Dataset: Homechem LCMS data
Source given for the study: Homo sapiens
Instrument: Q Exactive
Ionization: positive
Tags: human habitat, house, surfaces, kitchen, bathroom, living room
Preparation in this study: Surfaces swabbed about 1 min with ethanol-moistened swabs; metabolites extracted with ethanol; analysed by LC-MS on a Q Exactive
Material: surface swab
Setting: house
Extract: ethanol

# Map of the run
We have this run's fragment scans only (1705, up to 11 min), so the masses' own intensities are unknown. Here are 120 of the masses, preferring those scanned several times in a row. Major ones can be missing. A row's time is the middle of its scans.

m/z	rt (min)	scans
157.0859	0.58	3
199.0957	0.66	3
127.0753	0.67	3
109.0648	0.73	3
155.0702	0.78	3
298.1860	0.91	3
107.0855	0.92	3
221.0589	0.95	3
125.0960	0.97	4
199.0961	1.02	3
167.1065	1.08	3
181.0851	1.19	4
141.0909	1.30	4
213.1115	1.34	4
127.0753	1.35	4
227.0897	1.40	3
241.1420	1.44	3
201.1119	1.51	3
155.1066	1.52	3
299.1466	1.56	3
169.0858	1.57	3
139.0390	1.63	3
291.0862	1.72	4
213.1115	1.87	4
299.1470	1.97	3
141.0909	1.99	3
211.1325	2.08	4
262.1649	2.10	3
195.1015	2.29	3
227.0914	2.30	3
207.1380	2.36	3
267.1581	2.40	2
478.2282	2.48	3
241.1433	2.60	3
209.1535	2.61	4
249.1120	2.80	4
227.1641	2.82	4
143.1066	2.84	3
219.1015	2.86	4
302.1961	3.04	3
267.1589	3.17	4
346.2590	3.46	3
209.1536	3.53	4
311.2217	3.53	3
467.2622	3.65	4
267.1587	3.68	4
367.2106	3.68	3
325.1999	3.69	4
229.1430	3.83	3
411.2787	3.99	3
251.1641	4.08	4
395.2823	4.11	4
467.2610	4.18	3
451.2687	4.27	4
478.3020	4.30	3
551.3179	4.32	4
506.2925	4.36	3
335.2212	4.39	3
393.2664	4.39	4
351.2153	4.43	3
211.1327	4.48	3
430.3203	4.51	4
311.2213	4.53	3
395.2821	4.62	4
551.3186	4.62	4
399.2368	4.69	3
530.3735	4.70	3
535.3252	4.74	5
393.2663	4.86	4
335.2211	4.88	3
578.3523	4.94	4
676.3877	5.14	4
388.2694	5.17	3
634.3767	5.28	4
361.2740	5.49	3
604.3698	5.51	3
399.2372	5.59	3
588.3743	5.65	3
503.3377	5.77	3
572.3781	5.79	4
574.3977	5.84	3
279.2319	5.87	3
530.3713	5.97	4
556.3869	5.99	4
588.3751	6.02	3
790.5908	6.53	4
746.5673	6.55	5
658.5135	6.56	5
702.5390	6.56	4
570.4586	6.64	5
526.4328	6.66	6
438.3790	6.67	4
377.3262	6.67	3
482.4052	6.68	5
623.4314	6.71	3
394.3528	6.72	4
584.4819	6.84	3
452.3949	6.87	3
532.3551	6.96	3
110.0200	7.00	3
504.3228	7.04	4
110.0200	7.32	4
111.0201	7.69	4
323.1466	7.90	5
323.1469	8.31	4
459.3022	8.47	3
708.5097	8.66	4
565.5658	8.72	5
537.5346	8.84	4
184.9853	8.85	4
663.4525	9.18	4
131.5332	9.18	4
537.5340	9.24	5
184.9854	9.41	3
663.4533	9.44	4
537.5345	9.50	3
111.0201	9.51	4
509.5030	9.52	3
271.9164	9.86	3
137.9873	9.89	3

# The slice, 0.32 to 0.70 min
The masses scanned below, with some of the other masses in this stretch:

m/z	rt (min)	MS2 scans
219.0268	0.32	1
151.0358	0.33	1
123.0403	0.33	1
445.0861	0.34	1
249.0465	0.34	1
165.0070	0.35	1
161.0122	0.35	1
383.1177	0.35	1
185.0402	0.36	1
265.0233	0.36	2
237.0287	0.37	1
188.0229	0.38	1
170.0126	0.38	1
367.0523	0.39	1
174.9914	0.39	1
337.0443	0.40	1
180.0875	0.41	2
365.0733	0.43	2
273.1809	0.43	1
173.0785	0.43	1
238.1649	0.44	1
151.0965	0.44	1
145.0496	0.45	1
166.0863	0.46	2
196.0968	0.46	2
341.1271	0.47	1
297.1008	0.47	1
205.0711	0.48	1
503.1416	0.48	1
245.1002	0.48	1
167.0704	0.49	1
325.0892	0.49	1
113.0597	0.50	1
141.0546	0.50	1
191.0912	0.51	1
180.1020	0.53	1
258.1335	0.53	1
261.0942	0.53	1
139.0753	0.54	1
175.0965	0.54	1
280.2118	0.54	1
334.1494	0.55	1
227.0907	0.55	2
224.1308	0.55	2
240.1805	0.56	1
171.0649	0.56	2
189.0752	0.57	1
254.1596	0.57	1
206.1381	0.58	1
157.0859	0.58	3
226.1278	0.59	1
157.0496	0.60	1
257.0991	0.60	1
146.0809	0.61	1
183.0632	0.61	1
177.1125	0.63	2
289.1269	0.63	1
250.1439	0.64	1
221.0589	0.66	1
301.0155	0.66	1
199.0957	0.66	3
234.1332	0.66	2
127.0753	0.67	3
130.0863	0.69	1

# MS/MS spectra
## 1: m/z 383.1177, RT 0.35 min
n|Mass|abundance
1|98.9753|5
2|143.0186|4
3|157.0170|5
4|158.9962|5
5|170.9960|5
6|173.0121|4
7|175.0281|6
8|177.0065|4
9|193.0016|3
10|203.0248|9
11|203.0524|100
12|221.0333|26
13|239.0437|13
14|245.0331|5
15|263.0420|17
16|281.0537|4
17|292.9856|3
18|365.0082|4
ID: Composition C12H24NaO12+; not identified further.
Annotated peaks: m/z 203.0524 C6H12NaO6+

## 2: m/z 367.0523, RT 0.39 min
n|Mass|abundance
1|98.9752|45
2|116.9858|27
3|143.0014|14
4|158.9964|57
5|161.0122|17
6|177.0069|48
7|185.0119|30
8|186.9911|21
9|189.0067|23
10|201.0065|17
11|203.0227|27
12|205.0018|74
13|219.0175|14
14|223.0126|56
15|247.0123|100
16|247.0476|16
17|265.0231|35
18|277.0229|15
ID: Likely metal adduct ion.

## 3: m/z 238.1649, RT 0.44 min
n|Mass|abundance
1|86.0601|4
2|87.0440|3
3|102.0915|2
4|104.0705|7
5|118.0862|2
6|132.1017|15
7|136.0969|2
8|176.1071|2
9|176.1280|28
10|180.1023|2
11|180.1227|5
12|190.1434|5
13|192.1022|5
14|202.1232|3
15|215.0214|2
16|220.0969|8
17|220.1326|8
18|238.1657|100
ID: Composition C10H24NO5+; not identified further.
Annotated peaks: m/z 238.1657 C10H24NO5+ precursor | m/z 190.1434 C9H20NO3+ | m/z 180.1227 C7H18NO4+ | m/z 176.1280 C8H18NO3+ | m/z 136.0969 C5H14NO3+ | m/z 132.1017 C6H14NO2+ | m/z 118.0862 C5H12NO2+ | m/z 104.0705 C4H10NO2+ | m/z 102.0915 C5H12NO+ | m/z 87.0440 C4H7O2+ | m/z 86.0601 C4H8NO+

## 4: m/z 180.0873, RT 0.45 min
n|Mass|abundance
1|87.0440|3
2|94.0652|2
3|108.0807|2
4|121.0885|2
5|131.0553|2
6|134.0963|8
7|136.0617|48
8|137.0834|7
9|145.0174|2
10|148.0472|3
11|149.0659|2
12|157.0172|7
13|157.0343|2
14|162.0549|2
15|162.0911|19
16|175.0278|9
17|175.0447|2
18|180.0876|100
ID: Tentative composition C6H14NO5+. A better scan would help confirm this.

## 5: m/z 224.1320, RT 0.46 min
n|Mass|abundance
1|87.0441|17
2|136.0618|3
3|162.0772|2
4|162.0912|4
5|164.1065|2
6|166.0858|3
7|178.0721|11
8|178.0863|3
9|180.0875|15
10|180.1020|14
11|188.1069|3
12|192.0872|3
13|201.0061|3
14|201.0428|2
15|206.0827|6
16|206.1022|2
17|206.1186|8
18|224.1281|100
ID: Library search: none. Formula: undetermined.

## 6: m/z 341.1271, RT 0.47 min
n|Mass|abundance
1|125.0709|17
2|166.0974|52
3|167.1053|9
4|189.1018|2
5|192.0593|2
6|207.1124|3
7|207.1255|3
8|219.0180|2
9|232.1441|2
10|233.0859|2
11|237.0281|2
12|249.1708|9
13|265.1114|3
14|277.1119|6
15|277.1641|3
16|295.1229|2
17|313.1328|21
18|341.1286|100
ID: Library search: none. Tentative formulas, best first: C14H21N4O4S+ 0.21. Neutral losses: CO to 313.1328, CH2O2 + H2O to 277.1119. Fragments with one fitting formula: 166.0974 C8H12N3O+, 125.0709 C6H9N2O+.

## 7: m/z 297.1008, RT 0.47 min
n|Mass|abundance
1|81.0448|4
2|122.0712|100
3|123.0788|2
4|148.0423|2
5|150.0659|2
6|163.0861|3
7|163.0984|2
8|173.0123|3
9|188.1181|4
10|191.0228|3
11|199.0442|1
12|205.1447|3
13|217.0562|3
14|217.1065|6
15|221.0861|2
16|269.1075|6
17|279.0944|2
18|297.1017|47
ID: Tentative composition C12H17N4O3S+.
Annotated peaks: m/z 297.1017 C12H17N4O3S+ precursor | m/z 269.1075 C11H17N4O2S+ | m/z 122.0712 C6H8N3+ | m/z 81.0448 C4H5N2+

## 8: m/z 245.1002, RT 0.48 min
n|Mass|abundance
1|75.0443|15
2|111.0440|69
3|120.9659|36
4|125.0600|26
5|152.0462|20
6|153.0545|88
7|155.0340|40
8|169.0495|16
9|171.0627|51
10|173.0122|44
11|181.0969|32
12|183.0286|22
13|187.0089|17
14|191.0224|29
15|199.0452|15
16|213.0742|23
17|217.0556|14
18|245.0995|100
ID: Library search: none. Formula: undetermined. Neutral losses: CH4O to 213.0742. Fragments with one fitting formula: 155.0340 C7H7O4+, 153.0545 C8H9O3+, 111.0440 C6H7O2+, 75.0443 C3H7O2+.

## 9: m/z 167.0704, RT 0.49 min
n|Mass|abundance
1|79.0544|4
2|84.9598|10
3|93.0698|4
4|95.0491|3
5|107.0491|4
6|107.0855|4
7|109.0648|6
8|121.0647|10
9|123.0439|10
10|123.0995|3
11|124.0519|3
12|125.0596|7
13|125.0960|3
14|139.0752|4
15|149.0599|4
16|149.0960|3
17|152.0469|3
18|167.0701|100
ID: Composition C9H11O3+; not identified further.
Annotated peaks: m/z 167.0701 C9H11O3+ precursor | m/z 152.0469 C8H8O3+• | m/z 149.0599 C9H9O2+ | m/z 139.0752 C8H11O2+ | m/z 125.0596 C7H9O2+ | m/z 124.0519 C7H8O2+• | m/z 123.0439 C7H7O2+ | m/z 121.0647 C8H9O+ | m/z 109.0648 C7H9O+ | m/z 107.0491 C7H7O+ | m/z 95.0491 C6H7O+ | m/z 93.0698 C7H9+ | m/z 79.0544 C6H7+

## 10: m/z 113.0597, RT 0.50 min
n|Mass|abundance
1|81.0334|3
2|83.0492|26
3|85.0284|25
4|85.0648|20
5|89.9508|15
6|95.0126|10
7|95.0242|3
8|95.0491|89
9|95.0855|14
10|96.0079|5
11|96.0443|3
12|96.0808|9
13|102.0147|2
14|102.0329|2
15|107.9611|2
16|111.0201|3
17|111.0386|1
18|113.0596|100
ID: Likely formula C6H8O2 ([M+H]+, ion C6H9O2+).
Candidates for C6H8O2 [M+H]+, with the chance of each: 6% 3-Methyl-1,2-cyclopentanedione, CC1CCC(=O)C1=O | 6% 4-methyl-2-oxopent-3-enal, CC(C)=CC(=O)C=O | 3% 2-methylpent-2-enedial, CC(C=O)=CCC=O | 85% other
Annotated peaks: m/z 113.0596 C6H9O2+ precursor | m/z 95.0491 C6H7O+ | m/z 85.0648 C5H9O+ | m/z 85.0284 C4H5O2+ | m/z 83.0492 C5H7O+

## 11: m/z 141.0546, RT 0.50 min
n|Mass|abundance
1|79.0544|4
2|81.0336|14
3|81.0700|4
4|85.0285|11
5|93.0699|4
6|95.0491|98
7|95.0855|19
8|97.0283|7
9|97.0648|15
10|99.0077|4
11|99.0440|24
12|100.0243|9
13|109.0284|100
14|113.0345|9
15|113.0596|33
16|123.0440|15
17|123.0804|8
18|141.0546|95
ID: Composition C7H9O3+; not identified further.
Annotated peaks: m/z 141.0546 C7H9O3+ precursor | m/z 123.0440 C7H7O2+ | m/z 113.0596 C6H9O2+ | m/z 109.0284 C6H5O2+ | m/z 99.0440 C5H7O2+ | m/z 97.0648 C6H9O+ | m/z 97.0283 C5H5O2+ | m/z 95.0491 C6H7O+ | m/z 85.0285 C4H5O2+ | m/z 81.0336 C5H5O+

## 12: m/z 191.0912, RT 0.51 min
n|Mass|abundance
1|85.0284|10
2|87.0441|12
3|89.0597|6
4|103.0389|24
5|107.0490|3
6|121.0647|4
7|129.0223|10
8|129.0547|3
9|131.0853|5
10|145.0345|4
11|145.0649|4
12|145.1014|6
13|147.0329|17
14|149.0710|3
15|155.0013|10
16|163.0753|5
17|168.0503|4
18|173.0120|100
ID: Tentative composition C8H15O5+. This ion alone may not settle the call.

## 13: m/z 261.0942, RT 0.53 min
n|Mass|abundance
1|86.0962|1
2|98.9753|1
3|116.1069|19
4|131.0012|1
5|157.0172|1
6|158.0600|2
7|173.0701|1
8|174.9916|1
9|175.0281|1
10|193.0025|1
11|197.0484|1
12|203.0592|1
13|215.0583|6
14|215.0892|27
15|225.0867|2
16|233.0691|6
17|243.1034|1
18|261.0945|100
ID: Likely calcium adduct ion: CaC9H21N2O2S+.

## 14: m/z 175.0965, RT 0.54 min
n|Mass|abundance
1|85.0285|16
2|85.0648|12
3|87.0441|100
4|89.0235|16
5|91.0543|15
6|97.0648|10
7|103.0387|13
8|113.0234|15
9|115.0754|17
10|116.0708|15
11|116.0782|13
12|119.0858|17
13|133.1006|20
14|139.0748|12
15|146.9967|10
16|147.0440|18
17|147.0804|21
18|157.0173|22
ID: Likely formula C8H14O4 ([M+H]+, ion C8H15O4+).
Annotated peaks: m/z 139.0748 C8H11O2+ | m/z 115.0754 C6H11O2+ | m/z 113.0234 C5H5O3+ | m/z 103.0387 C4H7O3+ | m/z 97.0648 C6H9O+ | m/z 91.0543 C7H7+ | m/z 89.0235 C3H5O3+ | m/z 87.0441 C4H7O2+ | m/z 85.0648 C5H9O+ | m/z 85.0285 C4H5O2+

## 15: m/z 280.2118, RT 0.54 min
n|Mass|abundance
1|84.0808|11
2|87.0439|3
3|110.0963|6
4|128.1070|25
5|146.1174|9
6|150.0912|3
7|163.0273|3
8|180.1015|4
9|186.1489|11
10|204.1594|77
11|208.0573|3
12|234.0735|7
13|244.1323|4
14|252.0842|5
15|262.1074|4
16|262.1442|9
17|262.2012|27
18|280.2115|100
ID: Likely formula C13H29NO5 ([M+H]+, ion C13H30NO5+).
Annotated peaks: m/z 280.2115 C13H30NO5+ precursor | m/z 262.2012 C13H28NO4+ | m/z 204.1594 C10H22NO3+ | m/z 186.1489 C10H20NO2+ | m/z 146.1174 C7H16NO2+ | m/z 128.1070 C7H14NO+ | m/z 110.0963 C7H12N+ | m/z 87.0439 C4H7O2+ | m/z 84.0808 C5H10N+

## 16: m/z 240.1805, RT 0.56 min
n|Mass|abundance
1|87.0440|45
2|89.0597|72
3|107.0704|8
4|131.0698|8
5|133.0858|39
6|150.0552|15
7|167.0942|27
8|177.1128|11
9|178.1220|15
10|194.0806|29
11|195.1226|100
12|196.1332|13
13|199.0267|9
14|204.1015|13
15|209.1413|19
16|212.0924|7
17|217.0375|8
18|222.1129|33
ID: Tentative composition C10H26NO5+.
Candidates for C10H22O5 [M+NH4]+, with the chance of each: 27% 3,6,9,12-Tetraoxatetradecan-1-ol, CCOCCOCCOCCOCCO | 73% other
Annotated peaks: m/z 195.1226 C8H19O5+ | m/z 177.1128 C8H17O4+ | m/z 131.0698 C6H11O3+ | m/z 107.0704 C4H11O3+ | m/z 89.0597 C4H9O2+ | m/z 87.0440 C4H7O2+

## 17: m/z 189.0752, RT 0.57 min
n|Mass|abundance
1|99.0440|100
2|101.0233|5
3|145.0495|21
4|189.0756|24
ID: Tentative composition C8H13O5+.
Annotated peaks: m/z 189.0756 C8H13O5+ precursor | m/z 145.0495 C6H9O4+ | m/z 101.0233 C4H5O3+ | m/z 99.0440 C5H7O2+

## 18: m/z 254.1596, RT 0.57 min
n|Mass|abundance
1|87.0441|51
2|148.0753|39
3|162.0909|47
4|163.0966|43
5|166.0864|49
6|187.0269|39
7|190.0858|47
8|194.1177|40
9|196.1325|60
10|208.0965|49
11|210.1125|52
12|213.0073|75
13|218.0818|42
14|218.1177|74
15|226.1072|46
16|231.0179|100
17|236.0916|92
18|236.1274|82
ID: Tentative composition C10H24NO6+. This ion alone may not settle the call.

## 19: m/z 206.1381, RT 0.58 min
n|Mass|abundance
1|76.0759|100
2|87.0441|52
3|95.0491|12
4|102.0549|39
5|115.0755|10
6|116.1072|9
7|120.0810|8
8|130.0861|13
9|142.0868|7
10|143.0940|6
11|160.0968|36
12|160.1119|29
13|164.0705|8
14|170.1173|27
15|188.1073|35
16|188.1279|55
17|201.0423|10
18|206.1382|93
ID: [M+H]+ of C9H19NO4; best candidate, uncertain: Dexpanthenol, CC(C)(CO)C(O)C(=O)NCCCO.
Candidates for C9H19NO4 [M+H]+, with the chance of each: 70% Dexpanthenol, CC(C)(CO)C(O)C(=O)NCCCO | 30% other
Annotated peaks: m/z 206.1382 C9H20NO4+ precursor | m/z 188.1279 C9H18NO3+ | m/z 170.1173 C9H16NO2+ | m/z 160.0968 C7H14NO3+ | m/z 142.0868 C7H12NO2+ | m/z 130.0861 C6H12NO2+ | m/z 120.0810 C8H10N+ | m/z 116.1072 C6H14NO+ | m/z 115.0755 C6H11O2+ | m/z 102.0549 C4H8NO2+ | m/z 95.0491 C6H7O+ | m/z 87.0441 C4H7O2+ | m/z 76.0759 C3H10NO+

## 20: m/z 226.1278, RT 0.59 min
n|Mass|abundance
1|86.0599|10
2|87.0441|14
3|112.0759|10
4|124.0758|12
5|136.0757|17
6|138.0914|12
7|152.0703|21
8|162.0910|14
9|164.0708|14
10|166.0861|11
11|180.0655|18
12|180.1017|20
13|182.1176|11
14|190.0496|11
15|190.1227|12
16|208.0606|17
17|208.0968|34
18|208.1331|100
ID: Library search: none. Formula: undetermined. Fragments with one fitting formula: 138.0914 C8H12NO+, 136.0757 C8H10NO+, 124.0758 C7H10NO+, 112.0759 C6H10NO+, 86.0599 C4H8NO+.

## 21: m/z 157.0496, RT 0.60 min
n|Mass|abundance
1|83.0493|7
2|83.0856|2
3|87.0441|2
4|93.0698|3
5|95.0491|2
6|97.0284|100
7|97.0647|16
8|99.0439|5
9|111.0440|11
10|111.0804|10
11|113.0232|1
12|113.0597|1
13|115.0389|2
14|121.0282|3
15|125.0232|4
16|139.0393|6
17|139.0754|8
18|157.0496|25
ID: Likely formula C7H8O4 ([M+H]+, ion C7H9O4+).
Annotated peaks: m/z 157.0496 C7H9O4+ precursor | m/z 139.0393 C7H7O3+ | m/z 111.0440 C6H7O2+ | m/z 99.0439 C5H7O2+ | m/z 97.0284 C5H5O2+ | m/z 83.0493 C5H7O+

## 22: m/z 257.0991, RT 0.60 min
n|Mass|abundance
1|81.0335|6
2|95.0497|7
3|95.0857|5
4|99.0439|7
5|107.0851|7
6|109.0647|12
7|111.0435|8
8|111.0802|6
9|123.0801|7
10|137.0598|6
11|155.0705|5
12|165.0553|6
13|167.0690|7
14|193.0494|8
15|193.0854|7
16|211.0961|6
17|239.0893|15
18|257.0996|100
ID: Tentative composition C10H18NaO6+. This ion alone may not settle the call.
Annotated peaks: m/z 257.0996 C10H18NaO6+ precursor | m/z 239.0893 C10H16NaO5+ | m/z 165.0553 C9H9O3+ | m/z 155.0705 C8H11O3+ | m/z 137.0598 C8H9O2+ | m/z 111.0802 C7H11O+ | m/z 111.0435 C6H7O2+ | m/z 109.0647 C7H9O+ | m/z 107.0851 C8H11+ | m/z 99.0439 C5H7O2+ | m/z 95.0857 C7H11+ | m/z 95.0497 C6H7O+ | m/z 81.0335 C5H5O+

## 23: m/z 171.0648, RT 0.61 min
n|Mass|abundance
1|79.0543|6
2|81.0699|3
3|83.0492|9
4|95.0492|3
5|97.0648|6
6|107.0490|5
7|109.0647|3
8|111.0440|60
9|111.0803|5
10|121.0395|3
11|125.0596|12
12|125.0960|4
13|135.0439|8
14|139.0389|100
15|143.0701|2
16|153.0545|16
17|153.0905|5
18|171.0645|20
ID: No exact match. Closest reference: 3,4-Dihydroxymandelic acid, O=C(O)C(O)c1ccc(O)c(O)c1 ([M+H-H2O]+ 167.0339), shifted by +4.0313 (+H4). That gives C8H11O4+. Reads as four more hydrogens. The formula is firmer than the structure.
Annotated peaks: m/z 171.0645 C8H11O4+ precursor | m/z 153.0545 C8H9O3+ | m/z 143.0701 C7H11O3+ | m/z 139.0389 C7H7O3+ | m/z 125.0596 C7H9O2+ | m/z 111.0440 C6H7O2+ | m/z 109.0647 C7H9O+ | m/z 107.0490 C7H7O+ | m/z 97.0648 C6H9O+ | m/z 95.0492 C6H7O+ | m/z 83.0492 C5H7O+

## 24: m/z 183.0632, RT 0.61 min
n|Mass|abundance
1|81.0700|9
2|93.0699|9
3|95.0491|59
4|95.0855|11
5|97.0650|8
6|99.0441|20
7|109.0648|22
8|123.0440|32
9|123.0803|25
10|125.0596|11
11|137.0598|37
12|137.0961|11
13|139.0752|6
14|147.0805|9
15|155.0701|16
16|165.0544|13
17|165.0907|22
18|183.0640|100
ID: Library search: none. Formula: undetermined. Fragments with one fitting formula: 155.0701 C8H11O3+, 125.0596 C7H9O2+, 123.0440 C7H7O2+, 109.0648 C7H9O+, 99.0441 C5H7O2+, 97.0650 C6H9O+, 95.0855 C7H11+, 95.0491 C6H7O+, 81.0700 C6H9+.

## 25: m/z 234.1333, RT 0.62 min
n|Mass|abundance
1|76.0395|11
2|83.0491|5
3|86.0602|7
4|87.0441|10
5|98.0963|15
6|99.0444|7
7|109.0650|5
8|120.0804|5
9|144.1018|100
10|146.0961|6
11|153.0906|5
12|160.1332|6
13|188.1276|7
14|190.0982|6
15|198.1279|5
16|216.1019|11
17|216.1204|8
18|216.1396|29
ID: Likely formula C10H19NO5 ([M+H]+, ion C10H20NO5+). A better scan would help confirm this.
Candidates for C10H19NO5 [M+H]+, with the chance of each: 19% CC(C)CC(NC(C(=O)O)C(C)O)C(=O)O | 81% other
Annotated peaks: m/z 188.1276 C9H18NO3+ | m/z 160.1332 C8H18NO2+ | m/z 153.0906 C9H13O2+ | m/z 144.1018 C7H14NO2+ | m/z 120.0804 C8H10N+ | m/z 109.0650 C7H9O+ | m/z 99.0444 C5H7O2+ | m/z 98.0963 C6H12N+ | m/z 87.0441 C4H7O2+ | m/z 86.0602 C4H8NO+ | m/z 83.0491 C5H7O+ | m/z 76.0395 C2H6NO2+

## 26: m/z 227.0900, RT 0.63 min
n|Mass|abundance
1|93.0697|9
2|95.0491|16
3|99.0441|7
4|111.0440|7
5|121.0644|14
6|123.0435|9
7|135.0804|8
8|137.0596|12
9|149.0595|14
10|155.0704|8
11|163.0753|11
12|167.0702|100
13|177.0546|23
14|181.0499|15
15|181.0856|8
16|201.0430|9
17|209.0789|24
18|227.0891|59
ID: Tentative composition C9H16NaO5+.
Annotated peaks: m/z 227.0891 C9H16NaO5+ precursor | m/z 209.0789 C9H14NaO4+ | m/z 167.0702 C9H11O3+ | m/z 155.0704 C8H11O3+ | m/z 149.0595 C9H9O2+ | m/z 137.0596 C8H9O2+ | m/z 123.0435 C7H7O2+ | m/z 121.0644 C8H9O+ | m/z 111.0440 C6H7O2+ | m/z 99.0441 C5H7O2+ | m/z 95.0491 C6H7O+ | m/z 93.0697 C7H9+

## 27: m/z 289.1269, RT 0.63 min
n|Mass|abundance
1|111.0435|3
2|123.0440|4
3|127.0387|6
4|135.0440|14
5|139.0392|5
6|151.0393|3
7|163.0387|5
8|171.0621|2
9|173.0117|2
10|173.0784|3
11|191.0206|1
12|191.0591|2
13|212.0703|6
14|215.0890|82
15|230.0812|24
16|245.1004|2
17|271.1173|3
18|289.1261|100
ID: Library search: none. Tentative formulas, best first: C11H22NaO7+ 0.14. Fragments with one fitting formula: 139.0392 C7H7O3+, 127.0387 C6H7O3+, 123.0440 C7H7O2+.

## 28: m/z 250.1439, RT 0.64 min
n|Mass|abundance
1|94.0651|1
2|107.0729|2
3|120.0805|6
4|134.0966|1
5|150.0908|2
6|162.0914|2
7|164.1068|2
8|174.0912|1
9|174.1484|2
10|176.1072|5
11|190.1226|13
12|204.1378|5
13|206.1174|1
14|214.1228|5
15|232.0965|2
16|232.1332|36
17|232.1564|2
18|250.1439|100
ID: Composition C14H20NO3+; not identified further.
Annotated peaks: m/z 250.1439 C14H20NO3+ precursor | m/z 232.1332 C14H18NO2+ | m/z 214.1228 C14H16NO+ | m/z 204.1378 C13H18NO+ | m/z 190.1226 C12H16NO+ | m/z 176.1072 C11H14NO+ | m/z 164.1068 C10H14NO+ | m/z 162.0914 C10H12NO+ | m/z 150.0908 C9H12NO+ | m/z 120.0805 C8H10N+ | m/z 94.0651 C6H8N+

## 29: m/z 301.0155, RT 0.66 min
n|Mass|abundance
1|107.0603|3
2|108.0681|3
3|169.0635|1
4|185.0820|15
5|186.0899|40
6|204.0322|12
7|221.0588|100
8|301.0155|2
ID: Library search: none. Tentative formulas, best first: C10H10ClN4O3S+ 0.38. Neutral losses: SO3 to 221.0588.

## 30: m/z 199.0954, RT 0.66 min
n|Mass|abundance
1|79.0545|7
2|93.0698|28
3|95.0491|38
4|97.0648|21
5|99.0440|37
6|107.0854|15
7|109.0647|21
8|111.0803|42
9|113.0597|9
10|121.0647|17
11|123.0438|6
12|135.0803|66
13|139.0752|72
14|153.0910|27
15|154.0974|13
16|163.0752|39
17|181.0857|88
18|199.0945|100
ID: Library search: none. Formula: undetermined. Neutral losses: H2O to 181.0857, 2 H2O to 163.0752, CH2O2 to 153.0910, C2H4O2 to 139.0752. Fragments with one fitting formula: 154.0974 C7H12N3O+, 123.0438 C7H7O2+, 121.0647 C8H9O+, 113.0597 C6H9O2+, 111.0803 C7H11O+, 109.0647 C7H9O+, 107.0854 C8H11+, 99.0440 C5H7O2+, 97.0648 C6H9O+, 95.0491 C6H7O+, 93.0698 C7H9+, 79.0545 C6H7+.

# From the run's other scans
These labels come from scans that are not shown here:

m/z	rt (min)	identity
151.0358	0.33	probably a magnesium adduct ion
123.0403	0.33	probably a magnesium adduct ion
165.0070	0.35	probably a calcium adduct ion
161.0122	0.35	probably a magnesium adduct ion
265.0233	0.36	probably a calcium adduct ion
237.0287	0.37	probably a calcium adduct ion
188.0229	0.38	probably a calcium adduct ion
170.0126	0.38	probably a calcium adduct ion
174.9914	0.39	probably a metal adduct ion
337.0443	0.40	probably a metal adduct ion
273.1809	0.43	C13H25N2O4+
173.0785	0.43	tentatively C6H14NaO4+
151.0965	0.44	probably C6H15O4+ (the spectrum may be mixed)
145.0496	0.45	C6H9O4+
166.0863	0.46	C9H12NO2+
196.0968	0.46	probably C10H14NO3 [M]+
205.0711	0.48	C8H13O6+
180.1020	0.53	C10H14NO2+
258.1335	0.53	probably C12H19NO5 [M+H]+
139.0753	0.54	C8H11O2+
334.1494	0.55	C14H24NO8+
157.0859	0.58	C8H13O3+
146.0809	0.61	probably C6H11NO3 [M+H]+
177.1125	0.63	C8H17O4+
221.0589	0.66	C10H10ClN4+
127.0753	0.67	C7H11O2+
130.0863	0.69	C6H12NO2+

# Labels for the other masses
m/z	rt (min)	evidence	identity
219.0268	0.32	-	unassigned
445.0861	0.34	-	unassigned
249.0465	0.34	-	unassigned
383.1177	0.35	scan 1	C12H24NaO12+
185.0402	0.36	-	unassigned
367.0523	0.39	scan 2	probably a metal adduct ion
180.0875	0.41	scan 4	tentatively C6H14NO5+
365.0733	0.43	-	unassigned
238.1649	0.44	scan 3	C10H24NO5+
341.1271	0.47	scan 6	unassigned
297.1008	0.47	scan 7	tentatively C12H17N4O3S+
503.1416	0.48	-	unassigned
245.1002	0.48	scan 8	unassigned
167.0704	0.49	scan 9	C9H11O3+
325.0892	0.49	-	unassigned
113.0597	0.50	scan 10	probably C6H8O2 [M+H]+
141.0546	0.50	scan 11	C7H9O3+
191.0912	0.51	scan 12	tentatively C8H15O5+
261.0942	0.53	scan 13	probably a calcium adduct ion
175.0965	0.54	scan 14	probably C8H14O4 [M+H]+
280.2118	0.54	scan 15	probably C13H29NO5 [M+H]+
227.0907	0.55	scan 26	tentatively C9H16NaO5+
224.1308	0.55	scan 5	unassigned
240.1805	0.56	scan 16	tentatively C10H26NO5+
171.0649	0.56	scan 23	C8H11O4+
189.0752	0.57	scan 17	tentatively C8H13O5+
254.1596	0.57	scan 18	tentatively C10H24NO6+
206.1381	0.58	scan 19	tentatively Dexpanthenol, C9H19NO4 [M+H]+
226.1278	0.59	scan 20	unassigned
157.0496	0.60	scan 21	probably C7H8O4 [M+H]+
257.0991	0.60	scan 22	tentatively C10H18NaO6+
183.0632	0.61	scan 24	unassigned
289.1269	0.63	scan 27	unassigned
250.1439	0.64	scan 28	C14H20NO3+
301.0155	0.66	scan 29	unassigned
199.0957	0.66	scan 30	unassigned
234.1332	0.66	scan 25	probably C10H19NO5 [M+H]+